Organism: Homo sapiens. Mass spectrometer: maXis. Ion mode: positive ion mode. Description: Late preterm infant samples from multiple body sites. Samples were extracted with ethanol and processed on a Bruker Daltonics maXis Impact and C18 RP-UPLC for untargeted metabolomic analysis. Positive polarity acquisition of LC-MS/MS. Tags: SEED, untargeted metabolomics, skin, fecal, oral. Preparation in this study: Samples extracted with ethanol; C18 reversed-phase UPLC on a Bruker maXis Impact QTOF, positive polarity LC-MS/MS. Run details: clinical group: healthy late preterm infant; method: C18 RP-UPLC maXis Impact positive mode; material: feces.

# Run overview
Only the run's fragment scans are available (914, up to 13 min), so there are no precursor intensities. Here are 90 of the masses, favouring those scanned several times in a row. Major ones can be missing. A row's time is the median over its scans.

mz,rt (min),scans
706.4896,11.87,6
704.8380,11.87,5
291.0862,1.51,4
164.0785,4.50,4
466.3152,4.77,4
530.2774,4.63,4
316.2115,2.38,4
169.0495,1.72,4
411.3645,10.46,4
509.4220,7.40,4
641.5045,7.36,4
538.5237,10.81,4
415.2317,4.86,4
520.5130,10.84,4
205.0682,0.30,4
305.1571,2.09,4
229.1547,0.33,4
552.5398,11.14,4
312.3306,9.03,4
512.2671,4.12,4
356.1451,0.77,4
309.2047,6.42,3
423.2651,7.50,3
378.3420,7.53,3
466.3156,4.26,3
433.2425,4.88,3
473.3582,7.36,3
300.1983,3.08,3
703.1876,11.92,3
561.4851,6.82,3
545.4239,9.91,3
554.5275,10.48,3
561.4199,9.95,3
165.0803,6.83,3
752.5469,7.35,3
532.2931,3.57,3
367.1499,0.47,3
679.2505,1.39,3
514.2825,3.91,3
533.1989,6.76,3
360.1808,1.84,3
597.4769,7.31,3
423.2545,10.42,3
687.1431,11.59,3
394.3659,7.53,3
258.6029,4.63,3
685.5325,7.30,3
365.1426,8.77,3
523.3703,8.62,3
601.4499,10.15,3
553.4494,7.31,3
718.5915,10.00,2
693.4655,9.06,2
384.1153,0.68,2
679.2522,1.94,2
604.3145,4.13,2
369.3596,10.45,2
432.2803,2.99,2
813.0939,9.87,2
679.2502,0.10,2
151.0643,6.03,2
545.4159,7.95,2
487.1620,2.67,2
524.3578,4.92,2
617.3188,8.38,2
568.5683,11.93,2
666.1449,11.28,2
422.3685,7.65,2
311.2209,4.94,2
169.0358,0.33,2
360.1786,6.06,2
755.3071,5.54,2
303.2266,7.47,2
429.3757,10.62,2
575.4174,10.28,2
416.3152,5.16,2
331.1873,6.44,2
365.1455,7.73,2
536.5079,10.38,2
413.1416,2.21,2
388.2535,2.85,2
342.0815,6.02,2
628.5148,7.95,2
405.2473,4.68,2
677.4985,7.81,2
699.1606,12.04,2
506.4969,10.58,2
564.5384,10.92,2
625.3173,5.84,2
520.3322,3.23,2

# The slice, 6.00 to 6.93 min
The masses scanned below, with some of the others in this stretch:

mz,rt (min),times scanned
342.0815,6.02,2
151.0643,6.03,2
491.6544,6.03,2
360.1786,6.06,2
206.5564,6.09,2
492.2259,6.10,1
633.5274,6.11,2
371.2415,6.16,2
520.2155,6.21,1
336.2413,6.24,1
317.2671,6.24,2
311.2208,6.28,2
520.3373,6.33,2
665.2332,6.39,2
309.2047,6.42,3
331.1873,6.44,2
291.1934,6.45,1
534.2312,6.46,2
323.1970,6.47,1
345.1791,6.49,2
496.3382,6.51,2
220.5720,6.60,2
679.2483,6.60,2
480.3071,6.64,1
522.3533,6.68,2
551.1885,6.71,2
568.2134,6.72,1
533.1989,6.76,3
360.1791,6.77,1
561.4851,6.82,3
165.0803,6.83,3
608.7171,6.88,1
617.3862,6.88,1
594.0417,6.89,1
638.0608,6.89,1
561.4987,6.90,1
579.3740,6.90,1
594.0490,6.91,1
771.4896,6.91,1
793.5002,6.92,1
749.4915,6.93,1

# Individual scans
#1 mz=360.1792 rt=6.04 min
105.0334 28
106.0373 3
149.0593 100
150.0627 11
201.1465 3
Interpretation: Best ion formula, uncertain: C20H26NO5+. (p = 0.53).
Fragment ions: 105.0334: C7H5O+; 149.0593: C9H9O2+

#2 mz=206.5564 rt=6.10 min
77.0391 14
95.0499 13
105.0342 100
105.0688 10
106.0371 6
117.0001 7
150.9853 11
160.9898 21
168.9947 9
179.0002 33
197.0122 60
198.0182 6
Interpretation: Unassigned.

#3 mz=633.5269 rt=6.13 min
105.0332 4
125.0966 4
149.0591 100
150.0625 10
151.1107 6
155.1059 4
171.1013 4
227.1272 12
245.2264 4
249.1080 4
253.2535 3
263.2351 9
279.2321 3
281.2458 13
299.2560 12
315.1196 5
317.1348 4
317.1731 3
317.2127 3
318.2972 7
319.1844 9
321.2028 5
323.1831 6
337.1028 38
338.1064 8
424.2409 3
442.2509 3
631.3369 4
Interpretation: Best ion formula, uncertain: C36H73O8+. (p = 0.89).
Fragment ions: 105.0332: C7H5O+; 149.0591: C9H9O2+; 151.1107: C10H15O+; 227.1272: C12H19O4+; 245.2264: C18H29+; 263.2351: C18H31O+; 281.2458: C18H33O2+; 299.2560: C18H35O3+

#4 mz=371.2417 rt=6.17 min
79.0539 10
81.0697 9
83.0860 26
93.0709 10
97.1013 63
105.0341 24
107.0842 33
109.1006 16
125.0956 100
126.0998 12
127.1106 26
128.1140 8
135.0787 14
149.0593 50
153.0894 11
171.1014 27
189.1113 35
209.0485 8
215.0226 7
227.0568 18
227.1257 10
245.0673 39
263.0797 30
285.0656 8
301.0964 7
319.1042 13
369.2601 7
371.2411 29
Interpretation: Best ion formula, uncertain: C20H35O6+. This ion alone may not settle the call. (p = 0.68).
Fragment ions: 79.0539: C6H7+; 81.0697: C6H9+; 83.0860: C6H11+; 93.0709: C7H9+; 97.1013: C7H13+; 105.0341: C7H5O+; 109.1006: C8H13+; 125.0956: C8H13O+; 127.1106: C8H15O+; 149.0593: C9H9O2+; 171.1014: C9H15O3+; 189.1113: C9H17O4+ loss of C11H18O2; 371.2411: C20H35O6+ (precursor)

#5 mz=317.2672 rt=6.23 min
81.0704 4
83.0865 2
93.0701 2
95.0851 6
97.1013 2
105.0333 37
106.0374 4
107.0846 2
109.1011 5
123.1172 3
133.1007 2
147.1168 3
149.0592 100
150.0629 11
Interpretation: Ion C18H37O4+, likely [M+H]+ of C18H36O4; structure open.

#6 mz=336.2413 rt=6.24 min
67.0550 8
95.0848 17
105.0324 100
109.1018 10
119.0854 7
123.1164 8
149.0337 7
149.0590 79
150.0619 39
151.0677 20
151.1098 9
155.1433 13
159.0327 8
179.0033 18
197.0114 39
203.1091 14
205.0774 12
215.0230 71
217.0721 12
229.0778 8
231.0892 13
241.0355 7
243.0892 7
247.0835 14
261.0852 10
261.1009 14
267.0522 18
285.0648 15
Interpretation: Small ions: 155.1433 C10H19O+, 123.1164 C9H15+, 119.0854 C9H11+, 109.1018 C8H13+, 95.0848 C7H11+, 67.0550 C5H7+.

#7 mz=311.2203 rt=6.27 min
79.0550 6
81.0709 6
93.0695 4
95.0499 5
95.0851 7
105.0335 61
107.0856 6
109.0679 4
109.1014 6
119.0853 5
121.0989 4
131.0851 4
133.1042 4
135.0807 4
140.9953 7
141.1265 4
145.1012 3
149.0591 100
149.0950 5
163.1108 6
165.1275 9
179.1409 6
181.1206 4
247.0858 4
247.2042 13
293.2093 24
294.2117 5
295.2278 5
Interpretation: Ion C18H31O4+, likely [M+H]+ of C18H30O4; structure open. (p = 0.87).
Fragment ions: 79.0550: C6H7+; 95.0499: C6H7O+; 95.0851: C7H11+; 105.0335: C7H5O+; 107.0856: C8H11+; 109.1014: C8H13+; 119.0853: C9H11+ loss of C9H20O4; 131.0851: C10H11+; 149.0591: C9H9O2+; 149.0950: C10H13O+ loss of C8H18O3; 163.1108: C11H15O+ loss of C7H16O3; 165.1275: C11H17O+ loss of C7H14O3; 247.2042: C17H27O+ loss of CH2O2 + H2O; 293.2093: C18H29O3+ loss of H2O

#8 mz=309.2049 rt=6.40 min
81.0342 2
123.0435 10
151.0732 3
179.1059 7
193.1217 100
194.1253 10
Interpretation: Ion C18H29O4+, likely [M+H]+ of C18H28O4; structure open. (p = 0.78).
Fragment ions: 123.0435: C7H7O2+ loss of C11H22O2; 179.1059: C11H15O2+ loss of C7H14O2; 193.1217: C12H17O2+ loss of C6H12O2

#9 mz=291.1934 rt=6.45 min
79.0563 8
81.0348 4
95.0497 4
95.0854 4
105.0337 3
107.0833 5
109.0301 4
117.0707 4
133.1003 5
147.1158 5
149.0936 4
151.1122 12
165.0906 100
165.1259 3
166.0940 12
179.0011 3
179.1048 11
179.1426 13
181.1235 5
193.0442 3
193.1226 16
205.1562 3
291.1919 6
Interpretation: Elutes with scan 8, and the two masses fit one molecule, C18H28O4, as [M+H]+ there and [M+H-H2O]+ here. The ion is then C18H27O3+.
Fragment ions: 95.0497: C6H7O+ loss of C12H20O2; 95.0854: C7H11+ loss of C11H16O3; 133.1003: C10H13+ loss of C8H14O3; 147.1158: C11H15+ loss of C7H12O3; 151.1122: C10H15O+ loss of C8H12O2; 165.0906: C10H13O2+ loss of C8H14O; 179.1426: C12H19O+ loss of C6H8O2; 193.1226: C12H17O2+ loss of C6H10O; 291.1919: C18H27O3+ (precursor)

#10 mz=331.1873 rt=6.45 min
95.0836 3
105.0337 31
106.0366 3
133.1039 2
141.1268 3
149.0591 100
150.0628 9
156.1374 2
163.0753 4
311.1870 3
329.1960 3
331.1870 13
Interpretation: Elutes with scan 8, and the two masses fit one molecule, C18H28O4, as [M+H]+ there and [M+Na]+ here. [M+Na]+ of C18H28O4; best candidate, uncertain: 2-(2-heptoxyethoxy)ethyl benzoate, CCCCCCCOCCOCCOC(=O)c1ccccc1. (p = 0.58).
Fragment ions: 105.0337: C7H5O+; 149.0591: C9H9O2+ loss of C9H19NaO2; 163.0753: C10H11O2+ loss of C8H17NaO2; 331.1870: C18H28NaO4+ (precursor)
Ranked candidates for C18H28O4 [M+Na]+: 2-(2-heptoxyethoxy)ethyl benzoate, CCCCCCCOCCOCCOC(=O)c1ccccc1 58%; not listed 42%

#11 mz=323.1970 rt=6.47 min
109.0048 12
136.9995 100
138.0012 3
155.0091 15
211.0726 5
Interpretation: Likely butyl 3-dibutoxyphosphorylpropanoate, CCCCOC(=O)CCP(=O)(OCCCC)OCCCC (C15H31O5P, [M+H]+). (p = 0.72). Class: Organic phosphonic acids and derivatives.
Fragment ions: 109.0048: C2H6O3P+; 136.9995: C3H6O4P+ loss of C12H26O; 211.0726: C7H16O5P+ loss of C8H16
Ranked candidates for C15H31O5P [M+H]+: butyl 3-dibutoxyphosphorylpropanoate, CCCCOC(=O)CCP(=O)(OCCCC)OCCCC 72%; not listed 28%

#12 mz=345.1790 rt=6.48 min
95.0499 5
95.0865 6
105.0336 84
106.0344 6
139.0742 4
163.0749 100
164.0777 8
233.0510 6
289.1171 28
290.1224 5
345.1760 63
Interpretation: Comes out with scan 11, and the two masses fit one molecule, C15H31O5P, as [M+H]+ there and [M+Na]+ here. Going by this scan only: Neutral losses: C4H8 to 289.1171. Small ions: 95.0865 C7H11+, 95.0499 C6H7O+.

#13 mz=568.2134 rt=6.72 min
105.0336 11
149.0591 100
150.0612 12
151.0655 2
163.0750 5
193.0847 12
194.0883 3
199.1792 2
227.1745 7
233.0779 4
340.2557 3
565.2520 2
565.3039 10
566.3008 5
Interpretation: Ion C30H34NO10+, likely [M+NH4]+ of C30H30O10; structure open. This scan alone may not settle the call. (p = 0.82).
Fragment ions: 105.0336: C7H5O+; 149.0591: C9H9O2+; 163.0750: C10H11O2+; 193.0847: C11H13O3+
Ranked candidates for C30H30O10 [M+NH4]+: O=C(OCCOCCOC(=O)c1ccccc1C(=O)OCCOCCOC(=O)c1ccccc1)c1ccccc1 (in silico) 12%; O=C(OCCOCCOC(=O)c1ccc(C(=O)OCCOCCOC(=O)c2ccccc2)cc1)c1ccccc1 (in silico) 5%; not listed 83%

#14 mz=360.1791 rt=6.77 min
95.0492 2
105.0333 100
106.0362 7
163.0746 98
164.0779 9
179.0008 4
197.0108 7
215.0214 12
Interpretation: [M+NH4]+ of C20H22O5; best candidate, uncertain: Di(propylene glycol) dibenzoate, CC(COCC(C)OC(=O)c1ccccc1)OC(=O)c1ccccc1. (p = 0.62). Class: Benzene and substituted derivatives.
Fragment ions: 105.0333: C7H5O+; 163.0746: C10H11O2+ loss of C10H15NO3
Ranked candidates for C20H22O5 [M+NH4]+: Di(propylene glycol) dibenzoate, CC(COCC(C)OC(=O)c1ccccc1)OC(=O)c1ccccc1 62%; 2-(2-benzoyloxypropoxy)propyl benzoate, CC(COC(=O)c1ccccc1)OCC(C)OC(=O)c1ccccc1 14%; 2-(1-benzoyloxypropan-2-yloxy)propyl benzoate, CC(COC(=O)c1ccccc1)OC(C)COC(=O)c1ccccc1 6%; 3-(3-benzoyloxypropoxy)propyl benzoate, O=C(OCCCOCCCOC(=O)c1ccccc1)c1ccccc1 4%; not listed 14%

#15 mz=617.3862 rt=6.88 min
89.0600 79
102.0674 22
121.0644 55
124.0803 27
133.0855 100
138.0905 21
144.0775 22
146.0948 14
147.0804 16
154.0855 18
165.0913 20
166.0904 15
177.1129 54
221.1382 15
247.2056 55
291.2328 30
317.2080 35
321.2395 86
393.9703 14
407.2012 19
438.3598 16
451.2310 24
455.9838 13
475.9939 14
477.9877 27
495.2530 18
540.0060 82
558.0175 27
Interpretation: Small ions: 89.0600 C4H9O2+.

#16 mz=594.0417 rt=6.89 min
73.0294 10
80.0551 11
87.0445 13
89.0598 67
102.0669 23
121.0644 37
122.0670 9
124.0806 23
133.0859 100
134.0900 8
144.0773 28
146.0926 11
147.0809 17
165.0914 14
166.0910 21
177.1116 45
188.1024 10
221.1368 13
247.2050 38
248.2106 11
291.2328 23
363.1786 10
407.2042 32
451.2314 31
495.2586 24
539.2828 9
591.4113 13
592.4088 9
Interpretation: Small ions: 89.0598 C4H9O2+, 87.0445 C4H7O2+, 73.0294 C3H5O2+.

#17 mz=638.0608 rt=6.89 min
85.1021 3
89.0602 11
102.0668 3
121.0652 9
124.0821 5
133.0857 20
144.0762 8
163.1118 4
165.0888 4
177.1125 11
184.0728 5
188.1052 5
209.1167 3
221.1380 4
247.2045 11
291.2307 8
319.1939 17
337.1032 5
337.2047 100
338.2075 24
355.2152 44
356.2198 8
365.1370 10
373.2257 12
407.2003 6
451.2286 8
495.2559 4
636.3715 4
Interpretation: Small ions: 144.0762 C5H10N3O2+, 121.0652 C8H9O+, 89.0602 C4H9O2+.

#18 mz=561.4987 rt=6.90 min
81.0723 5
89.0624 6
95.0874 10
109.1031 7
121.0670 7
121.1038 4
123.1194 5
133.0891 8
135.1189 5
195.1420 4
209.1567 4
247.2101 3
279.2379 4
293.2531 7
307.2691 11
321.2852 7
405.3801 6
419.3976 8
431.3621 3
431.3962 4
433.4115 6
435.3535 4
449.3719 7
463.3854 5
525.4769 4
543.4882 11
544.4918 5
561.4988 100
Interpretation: Neutral losses: H2O to 543.4882, 2 H2O to 525.4769.

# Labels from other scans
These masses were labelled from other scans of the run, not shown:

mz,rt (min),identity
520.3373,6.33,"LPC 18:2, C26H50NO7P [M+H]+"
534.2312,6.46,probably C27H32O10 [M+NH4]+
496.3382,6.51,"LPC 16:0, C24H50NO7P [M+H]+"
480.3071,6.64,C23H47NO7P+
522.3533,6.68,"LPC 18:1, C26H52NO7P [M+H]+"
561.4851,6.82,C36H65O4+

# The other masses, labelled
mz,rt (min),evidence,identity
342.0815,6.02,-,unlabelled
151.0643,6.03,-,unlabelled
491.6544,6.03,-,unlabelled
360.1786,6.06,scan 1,tentatively C20H26NO5+
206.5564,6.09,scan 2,unlabelled
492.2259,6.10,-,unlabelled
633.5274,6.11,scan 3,tentatively C36H73O8+
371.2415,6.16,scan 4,tentatively C20H35O6+
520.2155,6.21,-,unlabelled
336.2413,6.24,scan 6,unlabelled
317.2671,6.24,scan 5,probably C18H36O4 [M+H]+
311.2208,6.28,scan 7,probably C18H30O4 [M+H]+
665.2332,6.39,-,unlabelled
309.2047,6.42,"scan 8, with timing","probably [M+H]+ of the molecule that gives 331.1873 (tentatively 2-(2-heptoxyethoxy)ethyl benzoate), usually a lab contaminant"
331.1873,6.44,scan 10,"tentatively 2-(2-heptoxyethoxy)ethyl benzoate, C18H28O4 [M+Na]+, usually a lab contaminant"
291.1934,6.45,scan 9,tentatively C18H27O3+
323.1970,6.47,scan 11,"likely butyl 3-dibutoxyphosphorylpropanoate, C15H31O5P [M+H]+, usually a lab contaminant"
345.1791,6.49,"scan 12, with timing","probably [M+Na]+ of the molecule that gives 323.1970 (likely butyl 3-dibutoxyphosphorylpropanoate), usually a lab contaminant"
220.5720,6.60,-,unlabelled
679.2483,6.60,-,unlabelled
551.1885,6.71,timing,probably [M+H]+ of the molecule that gives 568.2134 (C30H30O10)
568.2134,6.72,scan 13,probably C30H30O10 [M+NH4]+
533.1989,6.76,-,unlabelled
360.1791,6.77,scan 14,"tentatively Di(propylene glycol) dibenzoate, C20H22O5 [M+NH4]+, usually a lab contaminant"
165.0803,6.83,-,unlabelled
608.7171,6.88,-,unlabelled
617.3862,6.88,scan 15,unlabelled
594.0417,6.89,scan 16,unlabelled
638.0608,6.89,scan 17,unlabelled
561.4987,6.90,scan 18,unlabelled
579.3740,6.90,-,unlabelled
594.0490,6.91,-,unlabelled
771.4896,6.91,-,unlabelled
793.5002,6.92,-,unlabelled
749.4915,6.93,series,"probably a PEG-type polymer or detergent, one of a series 44.026 Da apart in neutral mass"

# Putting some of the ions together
- At 6.44 min, 2 masses probably come from one molecule, tentatively 2-(2-heptoxyethoxy)ethyl benzoate (C18H28O4), usually a lab contaminant: 331.1873 [M+Na]+ and 309.2047 [M+H]+.
- At 6.47 min, 2 masses probably come from one molecule, likely butyl 3-dibutoxyphosphorylpropanoate (C15H31O5P), usually a lab contaminant: 323.1970 [M+H]+ and 345.1791 [M+Na]+.
- At 6.72 min, 2 masses probably come from one molecule, C30H30O10: 568.2134 [M+NH4]+ and 551.1885 [M+H]+.